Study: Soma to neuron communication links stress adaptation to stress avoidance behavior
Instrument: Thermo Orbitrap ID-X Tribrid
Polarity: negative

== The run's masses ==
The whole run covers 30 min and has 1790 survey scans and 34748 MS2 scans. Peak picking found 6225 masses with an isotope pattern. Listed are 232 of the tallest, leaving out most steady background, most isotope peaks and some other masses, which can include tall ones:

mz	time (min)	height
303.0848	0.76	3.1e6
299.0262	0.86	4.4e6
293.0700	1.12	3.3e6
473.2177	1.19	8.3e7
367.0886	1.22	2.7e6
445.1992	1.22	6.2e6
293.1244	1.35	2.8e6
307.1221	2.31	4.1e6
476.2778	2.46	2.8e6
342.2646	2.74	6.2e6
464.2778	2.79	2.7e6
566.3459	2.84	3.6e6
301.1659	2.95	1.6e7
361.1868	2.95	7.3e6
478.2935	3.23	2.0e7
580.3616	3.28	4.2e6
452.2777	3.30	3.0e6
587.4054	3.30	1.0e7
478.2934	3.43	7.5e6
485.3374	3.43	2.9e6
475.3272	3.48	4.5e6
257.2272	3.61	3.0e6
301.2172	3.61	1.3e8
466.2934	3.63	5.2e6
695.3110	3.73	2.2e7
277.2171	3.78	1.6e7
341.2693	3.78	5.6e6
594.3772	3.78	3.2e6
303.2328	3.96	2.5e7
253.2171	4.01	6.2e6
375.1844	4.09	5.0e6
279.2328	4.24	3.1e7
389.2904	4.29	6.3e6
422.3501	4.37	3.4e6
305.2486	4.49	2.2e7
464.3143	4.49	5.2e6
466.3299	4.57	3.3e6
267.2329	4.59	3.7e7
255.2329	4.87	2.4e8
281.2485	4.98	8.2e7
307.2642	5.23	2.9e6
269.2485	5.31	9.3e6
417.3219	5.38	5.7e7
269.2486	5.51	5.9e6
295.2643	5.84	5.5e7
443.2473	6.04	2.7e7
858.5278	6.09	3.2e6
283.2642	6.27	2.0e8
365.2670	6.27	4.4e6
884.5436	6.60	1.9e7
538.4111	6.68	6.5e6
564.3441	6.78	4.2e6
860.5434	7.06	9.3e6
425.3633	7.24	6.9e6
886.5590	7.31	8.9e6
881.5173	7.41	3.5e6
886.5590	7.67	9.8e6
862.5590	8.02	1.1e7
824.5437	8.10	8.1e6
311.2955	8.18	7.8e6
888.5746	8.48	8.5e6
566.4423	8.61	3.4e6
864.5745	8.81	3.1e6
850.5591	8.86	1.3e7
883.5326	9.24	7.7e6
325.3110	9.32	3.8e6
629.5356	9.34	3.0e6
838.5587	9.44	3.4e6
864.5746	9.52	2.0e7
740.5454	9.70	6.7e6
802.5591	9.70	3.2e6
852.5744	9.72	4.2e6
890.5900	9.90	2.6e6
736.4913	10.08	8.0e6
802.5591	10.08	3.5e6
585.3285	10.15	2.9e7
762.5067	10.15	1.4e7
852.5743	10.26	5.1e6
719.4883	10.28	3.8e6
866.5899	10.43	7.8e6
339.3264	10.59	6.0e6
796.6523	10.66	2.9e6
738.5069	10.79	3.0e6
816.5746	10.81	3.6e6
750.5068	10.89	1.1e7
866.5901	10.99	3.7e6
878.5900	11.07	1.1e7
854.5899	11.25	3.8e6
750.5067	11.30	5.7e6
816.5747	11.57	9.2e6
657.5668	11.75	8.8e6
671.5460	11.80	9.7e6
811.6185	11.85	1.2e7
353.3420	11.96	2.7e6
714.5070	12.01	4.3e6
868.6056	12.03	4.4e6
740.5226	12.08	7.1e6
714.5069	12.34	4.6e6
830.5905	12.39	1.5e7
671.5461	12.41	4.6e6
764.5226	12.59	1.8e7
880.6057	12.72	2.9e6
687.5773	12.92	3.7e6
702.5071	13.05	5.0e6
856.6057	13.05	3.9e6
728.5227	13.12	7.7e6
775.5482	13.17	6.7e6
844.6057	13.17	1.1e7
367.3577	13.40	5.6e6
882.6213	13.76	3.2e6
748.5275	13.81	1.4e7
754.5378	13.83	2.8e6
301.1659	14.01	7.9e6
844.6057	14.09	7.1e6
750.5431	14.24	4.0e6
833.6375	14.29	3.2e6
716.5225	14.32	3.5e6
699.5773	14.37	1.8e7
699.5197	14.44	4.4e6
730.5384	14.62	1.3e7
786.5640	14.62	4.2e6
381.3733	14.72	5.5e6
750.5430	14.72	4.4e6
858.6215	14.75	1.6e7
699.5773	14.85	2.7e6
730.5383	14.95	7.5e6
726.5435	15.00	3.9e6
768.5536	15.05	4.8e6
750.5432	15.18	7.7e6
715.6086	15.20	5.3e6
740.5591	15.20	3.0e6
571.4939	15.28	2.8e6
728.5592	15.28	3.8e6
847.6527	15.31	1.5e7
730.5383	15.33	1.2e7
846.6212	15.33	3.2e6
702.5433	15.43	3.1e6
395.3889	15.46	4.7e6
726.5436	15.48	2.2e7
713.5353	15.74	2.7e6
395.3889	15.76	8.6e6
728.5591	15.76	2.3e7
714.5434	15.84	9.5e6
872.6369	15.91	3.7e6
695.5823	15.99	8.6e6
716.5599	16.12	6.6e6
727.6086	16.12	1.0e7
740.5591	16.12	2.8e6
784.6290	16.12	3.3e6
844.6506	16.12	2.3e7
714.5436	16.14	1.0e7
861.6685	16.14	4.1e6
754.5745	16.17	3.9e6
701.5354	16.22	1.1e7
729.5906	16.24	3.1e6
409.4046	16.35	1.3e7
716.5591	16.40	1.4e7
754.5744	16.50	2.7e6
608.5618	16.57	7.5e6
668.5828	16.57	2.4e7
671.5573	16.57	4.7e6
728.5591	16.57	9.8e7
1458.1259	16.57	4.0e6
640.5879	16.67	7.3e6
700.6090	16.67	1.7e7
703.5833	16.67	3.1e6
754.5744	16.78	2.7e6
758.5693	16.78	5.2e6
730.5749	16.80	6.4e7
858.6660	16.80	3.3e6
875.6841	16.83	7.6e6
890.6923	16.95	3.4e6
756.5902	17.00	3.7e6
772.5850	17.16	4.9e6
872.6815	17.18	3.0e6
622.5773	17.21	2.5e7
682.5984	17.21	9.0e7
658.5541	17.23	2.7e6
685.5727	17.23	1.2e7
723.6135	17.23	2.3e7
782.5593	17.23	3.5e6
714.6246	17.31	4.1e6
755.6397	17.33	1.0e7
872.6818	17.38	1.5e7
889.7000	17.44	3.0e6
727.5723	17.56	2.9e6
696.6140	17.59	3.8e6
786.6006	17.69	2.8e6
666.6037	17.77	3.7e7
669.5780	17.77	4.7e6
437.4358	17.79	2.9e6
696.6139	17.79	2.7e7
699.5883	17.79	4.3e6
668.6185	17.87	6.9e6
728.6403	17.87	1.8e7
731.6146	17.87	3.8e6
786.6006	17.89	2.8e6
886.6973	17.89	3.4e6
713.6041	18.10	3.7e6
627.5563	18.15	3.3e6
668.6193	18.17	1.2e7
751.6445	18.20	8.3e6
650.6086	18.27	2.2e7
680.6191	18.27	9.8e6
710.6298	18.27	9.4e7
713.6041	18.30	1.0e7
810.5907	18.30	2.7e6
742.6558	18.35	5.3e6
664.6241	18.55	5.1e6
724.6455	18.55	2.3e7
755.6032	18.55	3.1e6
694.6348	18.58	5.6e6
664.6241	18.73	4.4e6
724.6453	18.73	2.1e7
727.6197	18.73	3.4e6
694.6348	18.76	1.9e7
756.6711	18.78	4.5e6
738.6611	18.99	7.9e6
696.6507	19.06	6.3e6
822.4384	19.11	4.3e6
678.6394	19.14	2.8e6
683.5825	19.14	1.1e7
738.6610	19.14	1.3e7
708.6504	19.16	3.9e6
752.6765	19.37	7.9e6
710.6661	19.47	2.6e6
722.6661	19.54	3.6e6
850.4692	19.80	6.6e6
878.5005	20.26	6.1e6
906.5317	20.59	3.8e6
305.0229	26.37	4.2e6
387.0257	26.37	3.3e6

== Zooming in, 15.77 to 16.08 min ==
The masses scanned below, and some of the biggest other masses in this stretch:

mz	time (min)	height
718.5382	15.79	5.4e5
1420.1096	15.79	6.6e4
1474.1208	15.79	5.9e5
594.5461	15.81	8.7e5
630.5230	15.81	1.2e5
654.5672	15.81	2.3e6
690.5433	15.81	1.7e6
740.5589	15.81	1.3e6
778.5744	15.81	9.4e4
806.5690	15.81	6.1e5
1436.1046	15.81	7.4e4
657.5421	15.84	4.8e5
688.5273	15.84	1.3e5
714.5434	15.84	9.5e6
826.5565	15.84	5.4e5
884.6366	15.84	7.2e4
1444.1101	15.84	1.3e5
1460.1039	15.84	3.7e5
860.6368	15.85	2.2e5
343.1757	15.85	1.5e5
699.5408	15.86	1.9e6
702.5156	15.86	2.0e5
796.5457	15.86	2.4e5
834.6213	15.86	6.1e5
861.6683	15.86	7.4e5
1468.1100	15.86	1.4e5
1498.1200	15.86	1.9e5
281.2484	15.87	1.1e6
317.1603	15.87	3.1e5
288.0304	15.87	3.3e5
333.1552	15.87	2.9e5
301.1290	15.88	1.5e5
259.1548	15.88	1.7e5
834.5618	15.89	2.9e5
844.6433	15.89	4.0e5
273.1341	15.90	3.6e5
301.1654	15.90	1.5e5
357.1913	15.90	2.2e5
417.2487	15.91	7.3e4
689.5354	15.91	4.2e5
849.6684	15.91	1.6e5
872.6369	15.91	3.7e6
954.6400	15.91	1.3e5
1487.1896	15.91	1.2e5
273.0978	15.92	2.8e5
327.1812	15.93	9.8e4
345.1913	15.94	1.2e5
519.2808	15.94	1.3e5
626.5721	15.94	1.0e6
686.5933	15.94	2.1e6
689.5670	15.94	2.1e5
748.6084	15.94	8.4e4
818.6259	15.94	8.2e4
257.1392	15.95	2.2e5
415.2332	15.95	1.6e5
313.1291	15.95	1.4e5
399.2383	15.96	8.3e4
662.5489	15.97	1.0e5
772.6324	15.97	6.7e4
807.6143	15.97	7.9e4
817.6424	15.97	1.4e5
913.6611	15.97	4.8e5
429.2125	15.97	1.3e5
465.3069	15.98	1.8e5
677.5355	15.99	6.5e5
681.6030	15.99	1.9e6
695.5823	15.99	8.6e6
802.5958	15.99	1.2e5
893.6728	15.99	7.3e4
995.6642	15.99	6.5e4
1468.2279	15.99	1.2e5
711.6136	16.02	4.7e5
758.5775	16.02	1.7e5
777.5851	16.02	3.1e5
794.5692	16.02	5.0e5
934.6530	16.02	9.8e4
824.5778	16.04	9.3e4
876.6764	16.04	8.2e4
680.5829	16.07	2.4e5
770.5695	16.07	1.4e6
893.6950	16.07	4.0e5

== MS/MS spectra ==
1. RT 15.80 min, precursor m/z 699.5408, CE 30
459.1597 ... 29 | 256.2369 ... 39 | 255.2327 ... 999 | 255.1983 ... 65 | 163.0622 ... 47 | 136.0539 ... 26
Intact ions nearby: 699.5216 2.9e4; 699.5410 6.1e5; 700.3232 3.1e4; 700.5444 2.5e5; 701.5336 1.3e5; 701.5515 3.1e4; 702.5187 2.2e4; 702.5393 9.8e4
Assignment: Ion formula probably C40H75O9-. This scan alone may not settle the call.
Fragment ions:
255.2327: C16H31O2-

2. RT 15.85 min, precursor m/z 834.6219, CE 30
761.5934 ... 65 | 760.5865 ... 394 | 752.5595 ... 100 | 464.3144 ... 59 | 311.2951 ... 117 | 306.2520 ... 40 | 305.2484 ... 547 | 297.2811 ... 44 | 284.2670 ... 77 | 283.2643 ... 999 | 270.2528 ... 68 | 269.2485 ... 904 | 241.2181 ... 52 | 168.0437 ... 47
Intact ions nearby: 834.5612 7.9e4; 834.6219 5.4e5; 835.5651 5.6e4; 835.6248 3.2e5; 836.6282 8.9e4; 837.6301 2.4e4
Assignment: Level 3: PC 17:0_18:0 | C43H86NO8P | [M+CH3COO]-.
Fragment ions:
760.5865: C42H83NO8P- (loss of C3H6O2)
752.5595: C43H79NO7P-
464.3144: C23H47NO6P-
311.2951: C20H39O2-
305.2484: C20H33O2-
283.2643: C18H35O2-
269.2485: C17H33O2-
241.2181: C15H29O2-
168.0437: C4H11NO4P-

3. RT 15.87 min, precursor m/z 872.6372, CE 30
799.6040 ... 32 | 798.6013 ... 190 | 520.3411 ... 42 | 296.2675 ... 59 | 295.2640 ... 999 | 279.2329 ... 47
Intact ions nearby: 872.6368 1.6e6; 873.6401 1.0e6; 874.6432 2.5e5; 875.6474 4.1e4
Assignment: The fragments point to phosphatidylcholine: PC 19:1_19:1, C46H88NO8P, [M+CH3COO]-.
Fragment ions:
798.6013: C45H85NO8P- (loss of C3H6O2)
520.3411: C26H51NO7P-
295.2640: C19H35O2-
279.2329: C18H31O2-

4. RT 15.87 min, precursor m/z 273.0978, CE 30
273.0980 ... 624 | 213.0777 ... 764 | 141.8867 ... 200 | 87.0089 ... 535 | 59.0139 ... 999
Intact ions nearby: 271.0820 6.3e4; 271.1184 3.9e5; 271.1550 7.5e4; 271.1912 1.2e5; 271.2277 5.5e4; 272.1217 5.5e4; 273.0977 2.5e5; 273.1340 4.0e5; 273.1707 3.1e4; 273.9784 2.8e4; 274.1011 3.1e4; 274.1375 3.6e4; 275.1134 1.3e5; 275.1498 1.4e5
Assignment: Ion formula C12H17O7-; adduct and structure open.
Fragment ions:
273.0980: precursor
213.0777: C10H13O5- (loss of C2H4O2)
87.0089: C3H3O3-
59.0139: C2H3O2-

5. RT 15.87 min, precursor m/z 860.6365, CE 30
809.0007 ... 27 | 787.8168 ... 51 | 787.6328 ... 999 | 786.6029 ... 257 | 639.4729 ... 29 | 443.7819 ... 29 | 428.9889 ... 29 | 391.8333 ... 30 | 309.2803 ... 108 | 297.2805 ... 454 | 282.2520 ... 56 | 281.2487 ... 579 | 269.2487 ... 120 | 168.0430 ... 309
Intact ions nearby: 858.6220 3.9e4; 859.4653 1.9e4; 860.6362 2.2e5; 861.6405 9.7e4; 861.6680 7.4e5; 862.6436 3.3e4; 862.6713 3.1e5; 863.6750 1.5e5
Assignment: The fragments point to phosphatidylcholine: PC 18:1_19:0, C45H88NO8P, [M+CH3COO]-.
Fragment ions:
786.6029: C44H85NO8P- (loss of C3H6O2)
309.2803: C20H37O2-
297.2805: C19H37O2-
281.2487: C18H33O2-
269.2487: C17H33O2-
168.0430: C4H11NO4P-

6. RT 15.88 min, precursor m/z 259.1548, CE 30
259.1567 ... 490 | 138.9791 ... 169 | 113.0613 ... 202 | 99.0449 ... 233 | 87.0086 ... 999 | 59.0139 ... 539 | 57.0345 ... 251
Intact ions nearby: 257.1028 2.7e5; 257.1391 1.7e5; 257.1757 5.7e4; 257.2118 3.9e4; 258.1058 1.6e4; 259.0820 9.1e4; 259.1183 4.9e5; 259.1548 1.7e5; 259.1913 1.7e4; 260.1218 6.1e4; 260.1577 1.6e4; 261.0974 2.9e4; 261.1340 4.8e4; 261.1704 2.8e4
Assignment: Ion formula C13H23O5-; adduct and structure open.
Fragment ions:
259.1567: precursor
113.0613: C6H9O2-
99.0449: C5H7O2-
87.0086: C3H3O3-
59.0139: C2H3O2-
57.0345: C3H5O-

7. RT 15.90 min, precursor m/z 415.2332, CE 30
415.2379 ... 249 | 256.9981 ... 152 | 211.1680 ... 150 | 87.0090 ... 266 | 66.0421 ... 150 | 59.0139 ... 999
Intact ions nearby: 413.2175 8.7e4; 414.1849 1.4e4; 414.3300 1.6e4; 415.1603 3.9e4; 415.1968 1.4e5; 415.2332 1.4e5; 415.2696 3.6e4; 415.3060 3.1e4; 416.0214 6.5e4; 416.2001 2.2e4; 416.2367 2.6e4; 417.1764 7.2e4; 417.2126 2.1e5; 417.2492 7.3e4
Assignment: Ion formula C21H35O8-; adduct and structure open.
Fragment ions:
415.2379: precursor
87.0090: C3H3O3-
59.0139: C2H3O2-

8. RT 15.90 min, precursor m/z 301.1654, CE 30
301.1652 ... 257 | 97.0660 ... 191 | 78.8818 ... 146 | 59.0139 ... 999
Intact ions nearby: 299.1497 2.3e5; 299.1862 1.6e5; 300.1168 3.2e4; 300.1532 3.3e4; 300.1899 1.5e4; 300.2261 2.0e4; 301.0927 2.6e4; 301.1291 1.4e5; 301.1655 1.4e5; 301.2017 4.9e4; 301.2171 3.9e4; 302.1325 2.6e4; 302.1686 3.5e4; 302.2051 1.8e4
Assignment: Ion formula C15H25O6-; adduct and structure open.
Fragment ions:
301.1652: precursor
97.0660: C6H9O-
59.0139: C2H3O2-

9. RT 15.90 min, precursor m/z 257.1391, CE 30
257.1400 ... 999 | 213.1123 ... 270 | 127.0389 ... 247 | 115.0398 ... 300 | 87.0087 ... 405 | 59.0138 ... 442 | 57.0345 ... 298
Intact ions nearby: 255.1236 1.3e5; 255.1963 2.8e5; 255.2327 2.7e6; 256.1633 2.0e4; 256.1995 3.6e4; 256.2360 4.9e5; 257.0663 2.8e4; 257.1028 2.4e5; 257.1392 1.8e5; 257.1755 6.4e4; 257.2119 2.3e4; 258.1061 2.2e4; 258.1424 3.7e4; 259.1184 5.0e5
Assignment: Ion formula C13H21O5-; adduct and structure open.
Fragment ions:
257.1400: precursor
213.1123: C11H17O4- (loss of C2H4O)
115.0398: C5H7O3-
87.0087: C3H3O3-
59.0138: C2H3O2-
57.0345: C3H5O-

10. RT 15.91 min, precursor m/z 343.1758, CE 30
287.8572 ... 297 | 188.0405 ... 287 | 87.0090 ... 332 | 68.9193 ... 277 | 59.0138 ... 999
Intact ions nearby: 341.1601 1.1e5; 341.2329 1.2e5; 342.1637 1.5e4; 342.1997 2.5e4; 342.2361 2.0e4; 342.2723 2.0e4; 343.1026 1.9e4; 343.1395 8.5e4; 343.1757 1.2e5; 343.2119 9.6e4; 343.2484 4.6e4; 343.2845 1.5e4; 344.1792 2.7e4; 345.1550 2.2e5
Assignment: Ion formula C17H27O7-; adduct and structure open.
Fragment ions:
87.0090: C3H3O3-
59.0138: C2H3O2-

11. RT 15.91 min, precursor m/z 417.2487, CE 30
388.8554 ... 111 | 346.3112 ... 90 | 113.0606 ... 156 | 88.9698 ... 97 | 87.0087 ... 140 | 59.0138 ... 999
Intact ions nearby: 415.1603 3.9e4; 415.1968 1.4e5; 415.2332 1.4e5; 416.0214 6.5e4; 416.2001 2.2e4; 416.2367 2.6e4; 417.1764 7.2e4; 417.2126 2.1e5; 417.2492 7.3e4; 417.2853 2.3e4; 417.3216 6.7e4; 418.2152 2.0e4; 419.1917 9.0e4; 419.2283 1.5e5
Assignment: Ion formula C21H37O8-; adduct and structure open.
Fragment ions:
113.0606: C6H9O2-
87.0087: C3H3O3-
59.0138: C2H3O2-

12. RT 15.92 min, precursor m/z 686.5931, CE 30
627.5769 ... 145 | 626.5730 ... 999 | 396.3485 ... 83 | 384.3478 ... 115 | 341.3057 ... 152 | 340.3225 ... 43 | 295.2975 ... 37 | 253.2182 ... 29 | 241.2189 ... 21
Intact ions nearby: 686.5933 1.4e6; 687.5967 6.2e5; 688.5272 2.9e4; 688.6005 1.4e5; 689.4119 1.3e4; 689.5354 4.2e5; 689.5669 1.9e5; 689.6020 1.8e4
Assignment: Ion C40H80NO7-, likely [M+CH3COO]- of C38H77NO5; structure open.
Fragment ions:
626.5730: C38H76NO5- (loss of C2H4O2)
396.3485: C24H46NO3-
384.3478: C23H46NO3-
341.3057: C21H41O3-
340.3225: C21H42NO2-

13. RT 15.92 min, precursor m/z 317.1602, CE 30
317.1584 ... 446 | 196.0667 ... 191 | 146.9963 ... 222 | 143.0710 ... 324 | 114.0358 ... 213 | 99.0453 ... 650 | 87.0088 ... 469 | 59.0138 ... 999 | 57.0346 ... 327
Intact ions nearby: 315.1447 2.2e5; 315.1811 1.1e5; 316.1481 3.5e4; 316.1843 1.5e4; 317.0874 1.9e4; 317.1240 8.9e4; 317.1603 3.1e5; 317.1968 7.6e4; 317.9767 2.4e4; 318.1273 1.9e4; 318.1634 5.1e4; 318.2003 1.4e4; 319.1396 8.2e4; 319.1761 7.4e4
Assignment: Ion formula C15H25O7-; adduct and structure open.
Fragment ions:
317.1584: precursor
143.0710: C7H11O3-
99.0453: C5H7O2-
87.0088: C3H3O3-
59.0138: C2H3O2-
57.0346: C3H5O-

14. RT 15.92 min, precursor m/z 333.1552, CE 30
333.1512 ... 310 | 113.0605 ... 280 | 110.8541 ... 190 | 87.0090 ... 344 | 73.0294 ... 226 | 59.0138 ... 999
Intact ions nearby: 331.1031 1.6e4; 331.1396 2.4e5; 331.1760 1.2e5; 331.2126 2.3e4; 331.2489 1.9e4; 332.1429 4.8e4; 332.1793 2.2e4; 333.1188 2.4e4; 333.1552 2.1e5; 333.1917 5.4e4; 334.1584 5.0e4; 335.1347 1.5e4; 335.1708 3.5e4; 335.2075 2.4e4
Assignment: Ion formula C15H25O8-; adduct and structure open.
Fragment ions:
113.0605: C6H9O2-
87.0090: C3H3O3-
73.0294: C3H5O2-
59.0138: C2H3O2-

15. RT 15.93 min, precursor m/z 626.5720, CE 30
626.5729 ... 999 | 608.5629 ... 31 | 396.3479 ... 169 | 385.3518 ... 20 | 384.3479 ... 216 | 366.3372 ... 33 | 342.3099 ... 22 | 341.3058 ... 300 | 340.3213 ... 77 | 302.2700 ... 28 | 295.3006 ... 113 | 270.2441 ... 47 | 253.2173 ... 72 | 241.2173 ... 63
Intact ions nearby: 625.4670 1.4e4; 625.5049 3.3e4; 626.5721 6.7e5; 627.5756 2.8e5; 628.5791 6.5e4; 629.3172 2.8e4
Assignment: Comes out with scan 12, and together they fit one molecule, C38H77NO5, as [M+CH3COO]- there and [M-H]- here. The ion is then C38H76NO5-.
Fragment ions:
626.5729: precursor
608.5629: C38H74NO4- (loss of H2O)
396.3479: C24H46NO3-
384.3479: C23H46NO3-
366.3372: C23H44NO2-
341.3058: C21H41O3-
340.3213: C21H42NO2-
302.2700: C17H36NO3-
295.3006: C20H39O-
270.2441: C16H32NO2-
253.2173: C16H29O2-
241.2173: C15H29O2-

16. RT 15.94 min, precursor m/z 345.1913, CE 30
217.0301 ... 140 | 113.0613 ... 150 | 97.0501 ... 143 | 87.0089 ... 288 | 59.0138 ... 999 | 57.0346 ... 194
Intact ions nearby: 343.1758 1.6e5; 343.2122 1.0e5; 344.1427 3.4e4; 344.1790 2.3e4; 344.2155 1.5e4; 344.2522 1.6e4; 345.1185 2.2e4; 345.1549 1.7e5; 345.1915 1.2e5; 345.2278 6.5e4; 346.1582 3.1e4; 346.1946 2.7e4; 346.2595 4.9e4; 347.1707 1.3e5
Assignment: Ion formula C17H29O7-; adduct and structure open.
Fragment ions:
113.0613: C6H9O2-
87.0089: C3H3O3-
59.0138: C2H3O2-
57.0346: C3H5O-

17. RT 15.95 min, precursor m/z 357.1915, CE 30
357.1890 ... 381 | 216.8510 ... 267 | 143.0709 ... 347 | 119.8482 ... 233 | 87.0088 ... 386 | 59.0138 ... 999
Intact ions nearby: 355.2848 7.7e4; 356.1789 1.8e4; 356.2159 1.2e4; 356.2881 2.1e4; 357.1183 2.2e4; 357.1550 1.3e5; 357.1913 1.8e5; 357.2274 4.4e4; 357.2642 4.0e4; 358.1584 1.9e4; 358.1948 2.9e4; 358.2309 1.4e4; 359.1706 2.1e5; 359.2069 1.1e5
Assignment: Ion formula C18H29O7-; adduct and structure open.
Fragment ions:
357.1890: precursor
143.0709: C7H11O3-
87.0088: C3H3O3-
59.0138: C2H3O2-

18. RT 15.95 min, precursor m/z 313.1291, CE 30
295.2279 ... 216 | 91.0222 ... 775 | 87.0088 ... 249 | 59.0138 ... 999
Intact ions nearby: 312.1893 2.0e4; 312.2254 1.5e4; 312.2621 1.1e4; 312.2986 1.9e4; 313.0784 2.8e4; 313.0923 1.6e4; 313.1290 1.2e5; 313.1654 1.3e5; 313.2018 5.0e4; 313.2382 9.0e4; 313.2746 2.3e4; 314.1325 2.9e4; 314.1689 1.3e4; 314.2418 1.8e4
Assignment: Ion formula C15H21O7-; adduct and structure open. This ion alone may not settle the call.
Fragment ions:
87.0088: C3H3O3-
59.0138: C2H3O2-

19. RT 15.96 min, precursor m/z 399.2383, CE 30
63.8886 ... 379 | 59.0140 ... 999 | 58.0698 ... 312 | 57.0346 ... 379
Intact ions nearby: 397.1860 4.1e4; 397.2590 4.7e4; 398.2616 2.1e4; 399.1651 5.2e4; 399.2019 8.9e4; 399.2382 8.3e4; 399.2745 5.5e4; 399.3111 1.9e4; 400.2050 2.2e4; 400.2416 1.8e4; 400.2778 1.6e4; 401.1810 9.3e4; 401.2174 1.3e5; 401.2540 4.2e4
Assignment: Ion formula C21H35O7-; adduct and structure open.
Fragment ions:
59.0140: C2H3O2-
57.0346: C3H5O-

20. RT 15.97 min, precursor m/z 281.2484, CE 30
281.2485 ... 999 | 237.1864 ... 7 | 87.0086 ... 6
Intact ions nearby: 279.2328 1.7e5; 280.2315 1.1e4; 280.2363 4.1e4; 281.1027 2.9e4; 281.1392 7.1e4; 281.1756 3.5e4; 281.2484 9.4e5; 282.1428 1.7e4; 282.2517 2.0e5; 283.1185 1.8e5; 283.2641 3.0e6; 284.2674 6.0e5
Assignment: Ion formula C18H33O2-; adduct and structure open. This ion alone may not settle the call.
Fragment ions:
281.2485: precursor
237.1864: C15H25O2- (loss of C3H8)

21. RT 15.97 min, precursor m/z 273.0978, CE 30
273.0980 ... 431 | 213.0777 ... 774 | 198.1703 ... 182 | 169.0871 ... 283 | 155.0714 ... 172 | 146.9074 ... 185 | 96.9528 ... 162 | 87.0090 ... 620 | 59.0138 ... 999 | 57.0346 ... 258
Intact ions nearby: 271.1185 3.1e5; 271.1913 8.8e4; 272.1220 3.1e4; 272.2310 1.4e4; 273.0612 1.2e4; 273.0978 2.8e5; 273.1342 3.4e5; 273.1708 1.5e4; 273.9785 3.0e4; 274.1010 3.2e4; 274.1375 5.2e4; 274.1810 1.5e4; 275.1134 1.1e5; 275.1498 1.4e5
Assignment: Ion formula C12H17O7-; adduct and structure open.
Fragment ions:
273.0980: precursor
213.0777: C10H13O5- (loss of C2H4O2)
169.0871: C9H13O3-
155.0714: C8H11O3-
87.0090: C3H3O3-
59.0138: C2H3O2-
57.0346: C3H5O-

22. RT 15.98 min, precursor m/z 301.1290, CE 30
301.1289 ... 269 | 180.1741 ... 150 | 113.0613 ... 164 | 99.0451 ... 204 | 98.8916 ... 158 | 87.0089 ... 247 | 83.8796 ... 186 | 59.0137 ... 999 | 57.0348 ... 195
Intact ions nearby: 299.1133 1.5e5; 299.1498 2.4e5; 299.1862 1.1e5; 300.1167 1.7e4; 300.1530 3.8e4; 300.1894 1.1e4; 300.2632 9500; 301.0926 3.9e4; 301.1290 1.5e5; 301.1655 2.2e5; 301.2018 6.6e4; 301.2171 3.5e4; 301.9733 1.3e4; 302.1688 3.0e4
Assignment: Ion formula C14H21O7-; adduct and structure open.
Fragment ions:
301.1289: precursor
113.0613: C6H9O2-
99.0451: C5H7O2-
87.0089: C3H3O3-
59.0137: C2H3O2-
57.0348: C3H5O-

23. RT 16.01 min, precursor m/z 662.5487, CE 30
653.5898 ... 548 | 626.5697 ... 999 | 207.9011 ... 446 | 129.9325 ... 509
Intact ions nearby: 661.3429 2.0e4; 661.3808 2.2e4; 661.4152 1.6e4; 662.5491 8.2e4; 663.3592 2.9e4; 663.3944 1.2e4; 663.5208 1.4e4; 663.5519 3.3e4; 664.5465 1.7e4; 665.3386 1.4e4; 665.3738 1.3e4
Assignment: Elutes with scan 12, and the two masses fit one molecule, C38H77NO5, as [M+CH3COO]- there and [M+Cl]- here. From this scan alone: Likely inorganic or metal-containing ion.

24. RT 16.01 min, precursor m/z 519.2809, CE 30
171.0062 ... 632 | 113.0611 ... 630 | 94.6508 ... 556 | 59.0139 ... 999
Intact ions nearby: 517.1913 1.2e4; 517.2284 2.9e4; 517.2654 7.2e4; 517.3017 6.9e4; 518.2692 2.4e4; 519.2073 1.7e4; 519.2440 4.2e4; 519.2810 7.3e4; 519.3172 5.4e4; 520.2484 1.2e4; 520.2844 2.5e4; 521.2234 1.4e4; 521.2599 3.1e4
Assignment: Ion formula probably C25H43O11-. This ion alone may not settle the call. The spectrum may be mixed.
Fragment ions:
113.0611: C6H9O2-
59.0139: C2H3O2-

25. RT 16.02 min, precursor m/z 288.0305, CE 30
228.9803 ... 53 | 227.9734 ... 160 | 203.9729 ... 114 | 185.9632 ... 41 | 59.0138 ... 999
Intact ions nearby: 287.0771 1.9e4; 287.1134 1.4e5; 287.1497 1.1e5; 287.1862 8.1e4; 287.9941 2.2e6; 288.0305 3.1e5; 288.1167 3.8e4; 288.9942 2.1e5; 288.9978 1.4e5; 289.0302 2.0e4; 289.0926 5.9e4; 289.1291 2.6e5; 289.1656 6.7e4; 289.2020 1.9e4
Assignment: Tentative formulas, best first: C7H15NO7PS- 0.11. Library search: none. The spectrum may be mixed.

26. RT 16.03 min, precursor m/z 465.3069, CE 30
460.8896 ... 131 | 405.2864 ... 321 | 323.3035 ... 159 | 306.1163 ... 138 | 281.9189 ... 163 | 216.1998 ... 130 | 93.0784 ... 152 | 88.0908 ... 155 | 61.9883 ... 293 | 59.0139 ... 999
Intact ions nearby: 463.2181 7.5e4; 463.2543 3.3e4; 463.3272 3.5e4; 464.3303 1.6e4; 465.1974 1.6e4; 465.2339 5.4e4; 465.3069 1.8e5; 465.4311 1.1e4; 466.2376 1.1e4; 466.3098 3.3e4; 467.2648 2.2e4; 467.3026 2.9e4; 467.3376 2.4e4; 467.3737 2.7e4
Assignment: Losses from the precursor: C2H4O2 to 405.2864. Tentative formulas, best first: C24H41N4O5- 0.30. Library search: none.

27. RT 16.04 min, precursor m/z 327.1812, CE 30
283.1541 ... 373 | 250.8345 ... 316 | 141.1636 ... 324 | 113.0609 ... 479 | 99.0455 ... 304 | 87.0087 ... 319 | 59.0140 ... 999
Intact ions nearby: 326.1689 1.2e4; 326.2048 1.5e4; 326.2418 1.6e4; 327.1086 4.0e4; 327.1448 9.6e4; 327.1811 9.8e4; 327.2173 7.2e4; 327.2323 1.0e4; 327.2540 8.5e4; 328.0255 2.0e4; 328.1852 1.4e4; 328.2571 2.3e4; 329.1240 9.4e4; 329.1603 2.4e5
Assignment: Ion formula probably C17H27O6-. The spectrum may be mixed.
Fragment ions:
283.1541: C15H23O5- (loss of C2H4O)
113.0609: C6H9O2-
99.0455: C5H7O2-
87.0087: C3H3O3-
59.0140: C2H3O2-

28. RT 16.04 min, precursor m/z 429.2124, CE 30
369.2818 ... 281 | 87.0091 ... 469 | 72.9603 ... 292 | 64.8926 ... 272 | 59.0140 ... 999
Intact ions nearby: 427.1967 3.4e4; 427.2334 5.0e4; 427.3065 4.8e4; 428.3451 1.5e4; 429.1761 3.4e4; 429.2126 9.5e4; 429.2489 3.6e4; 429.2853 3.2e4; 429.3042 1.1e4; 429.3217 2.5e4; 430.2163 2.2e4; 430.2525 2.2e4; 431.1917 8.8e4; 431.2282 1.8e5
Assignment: Ion formula probably C21H33O9-. The spectrum may be mixed.
Fragment ions:
87.0091: C3H3O3-
59.0140: C2H3O2-

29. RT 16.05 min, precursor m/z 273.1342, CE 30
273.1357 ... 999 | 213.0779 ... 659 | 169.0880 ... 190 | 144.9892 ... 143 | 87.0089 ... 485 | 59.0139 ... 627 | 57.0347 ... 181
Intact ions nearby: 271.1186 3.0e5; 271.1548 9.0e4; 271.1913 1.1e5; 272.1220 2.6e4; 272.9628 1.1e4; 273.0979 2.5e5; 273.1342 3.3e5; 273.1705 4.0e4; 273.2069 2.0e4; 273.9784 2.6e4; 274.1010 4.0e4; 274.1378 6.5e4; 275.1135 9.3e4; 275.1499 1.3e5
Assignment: Ion formula C13H21O6-; adduct and structure open.
Fragment ions:
273.1357: precursor
87.0089: C3H3O3-
59.0139: C2H3O2-
57.0347: C3H5O-

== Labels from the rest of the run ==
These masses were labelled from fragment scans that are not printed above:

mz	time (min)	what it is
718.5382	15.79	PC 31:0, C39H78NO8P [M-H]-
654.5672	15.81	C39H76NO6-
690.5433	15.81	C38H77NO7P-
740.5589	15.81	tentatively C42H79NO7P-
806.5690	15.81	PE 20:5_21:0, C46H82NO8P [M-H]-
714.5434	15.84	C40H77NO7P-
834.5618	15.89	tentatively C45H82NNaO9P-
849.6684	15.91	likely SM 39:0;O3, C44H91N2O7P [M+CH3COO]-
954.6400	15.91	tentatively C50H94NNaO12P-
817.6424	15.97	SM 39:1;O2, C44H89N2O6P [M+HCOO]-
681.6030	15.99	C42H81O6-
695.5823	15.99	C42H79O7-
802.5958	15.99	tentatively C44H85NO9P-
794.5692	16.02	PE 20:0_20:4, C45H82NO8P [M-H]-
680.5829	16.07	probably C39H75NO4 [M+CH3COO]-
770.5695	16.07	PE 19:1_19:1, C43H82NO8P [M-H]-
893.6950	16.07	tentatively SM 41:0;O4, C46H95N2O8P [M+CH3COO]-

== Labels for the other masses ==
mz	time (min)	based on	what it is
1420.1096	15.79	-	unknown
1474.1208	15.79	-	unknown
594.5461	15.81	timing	probably [M-H]- of the molecule that gives 654.5672 (C37H73NO4)
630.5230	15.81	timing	probably [M+Cl]- of the molecule that gives 654.5672 (C37H73NO4)
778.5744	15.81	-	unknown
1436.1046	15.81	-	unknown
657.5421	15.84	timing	probably [M+NO3]- of the molecule that gives 654.5672 (C37H73NO4)
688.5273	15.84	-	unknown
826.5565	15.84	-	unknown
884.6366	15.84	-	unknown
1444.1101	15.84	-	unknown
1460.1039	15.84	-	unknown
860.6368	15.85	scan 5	PC 18:1_19:0, C45H88NO8P [M+CH3COO]-
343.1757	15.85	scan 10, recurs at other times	C17H27O7- (perhaps background, or a peak's tail)
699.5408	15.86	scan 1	tentatively C40H75O9-
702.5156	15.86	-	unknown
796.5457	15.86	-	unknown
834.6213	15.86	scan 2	PC 17:0_18:0, C43H86NO8P [M+CH3COO]-
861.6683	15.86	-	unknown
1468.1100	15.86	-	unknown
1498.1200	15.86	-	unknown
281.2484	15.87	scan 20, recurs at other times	probably C18H33O2- (perhaps background, or a peak's tail)
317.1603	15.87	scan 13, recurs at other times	C15H25O7- (perhaps background, or a peak's tail)
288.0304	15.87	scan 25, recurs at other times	unknown (perhaps background, or a peak's tail)
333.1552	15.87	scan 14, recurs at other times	C15H25O8- (perhaps background, or a peak's tail)
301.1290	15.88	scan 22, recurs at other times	C14H21O7- (perhaps background, or a peak's tail)
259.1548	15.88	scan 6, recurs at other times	C13H23O5- (perhaps background, or a peak's tail)
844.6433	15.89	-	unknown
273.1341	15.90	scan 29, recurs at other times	C13H21O6- (perhaps background, or a peak's tail)
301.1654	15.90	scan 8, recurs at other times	C15H25O6- (perhaps background, or a peak's tail)
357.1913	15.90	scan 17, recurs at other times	C18H29O7- (perhaps background, or a peak's tail)
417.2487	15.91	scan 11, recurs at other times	C21H37O8- (perhaps background, or a peak's tail)
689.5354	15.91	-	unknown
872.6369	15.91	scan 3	PC 19:1_19:1, C46H88NO8P [M+CH3COO]-
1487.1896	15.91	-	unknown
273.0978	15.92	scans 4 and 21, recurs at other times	C12H17O7- (perhaps background, or a peak's tail)
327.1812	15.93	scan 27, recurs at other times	tentatively C17H27O6- (the spectrum may be mixed) (perhaps background, or a peak's tail)
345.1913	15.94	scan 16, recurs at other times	C17H29O7- (perhaps background, or a peak's tail)
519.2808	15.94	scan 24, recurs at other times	tentatively C25H43O11- (the spectrum may be mixed) (perhaps background, or a peak's tail)
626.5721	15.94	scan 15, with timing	probably [M-H]- of the molecule that gives 686.5933 (C38H77NO5)
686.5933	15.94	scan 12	probably C38H77NO5 [M+CH3COO]-
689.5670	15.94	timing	probably [M+NO3]- of the molecule that gives 686.5933 (C38H77NO5)
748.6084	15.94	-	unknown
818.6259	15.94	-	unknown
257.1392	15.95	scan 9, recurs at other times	C13H21O5- (perhaps background, or a peak's tail)
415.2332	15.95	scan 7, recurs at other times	C21H35O8- (perhaps background, or a peak's tail)
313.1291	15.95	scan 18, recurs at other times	probably C15H21O7- (perhaps background, or a peak's tail)
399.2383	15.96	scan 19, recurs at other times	C21H35O7- (perhaps background, or a peak's tail)
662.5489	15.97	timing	probably [M+Cl]- of the molecule that gives 686.5933 (C38H77NO5)
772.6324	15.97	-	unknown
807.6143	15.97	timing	probably [M+Cl]- of the molecule that gives 817.6424 (SM 39:1;O2)
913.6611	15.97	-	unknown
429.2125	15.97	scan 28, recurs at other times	tentatively C21H33O9- (the spectrum may be mixed) (perhaps background, or a peak's tail)
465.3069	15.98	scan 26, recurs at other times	unknown (perhaps background, or a peak's tail)
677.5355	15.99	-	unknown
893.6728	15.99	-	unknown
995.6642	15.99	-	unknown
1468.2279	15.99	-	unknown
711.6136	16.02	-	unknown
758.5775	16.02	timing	probably [M+NO3]- of the molecule that gives 695.5823 (C42H80O7)
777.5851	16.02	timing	probably [M-H+CH3COONa]- of the molecule that gives 695.5823 (C42H80O7)
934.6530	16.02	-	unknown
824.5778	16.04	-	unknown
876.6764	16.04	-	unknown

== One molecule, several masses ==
- At 15.81 min, 4 masses probably come from one molecule, C37H73NO4: 654.5672 [M+CH3COO]-, 594.5461 [M-H]-, 630.5230 [M+Cl]- and 657.5421 [M+NO3]-.
- At 15.94 min, 4 masses probably come from one molecule, C38H77NO5: 686.5933 [M+CH3COO]-, 626.5721 [M-H]-, 662.5489 [M+Cl]- and 689.5670 [M+NO3]-.
- At 15.97 min, 2 masses probably come from one molecule, SM 39:1;O2 (C44H89N2O6P): 817.6424 [M+HCOO]- and 807.6143 [M+Cl]-.
- At 15.99 min, 3 masses probably come from one molecule, C42H80O7: 695.5823 [M-H]-, 758.5775 [M+NO3]- and 777.5851 [M-H+CH3COONa]-.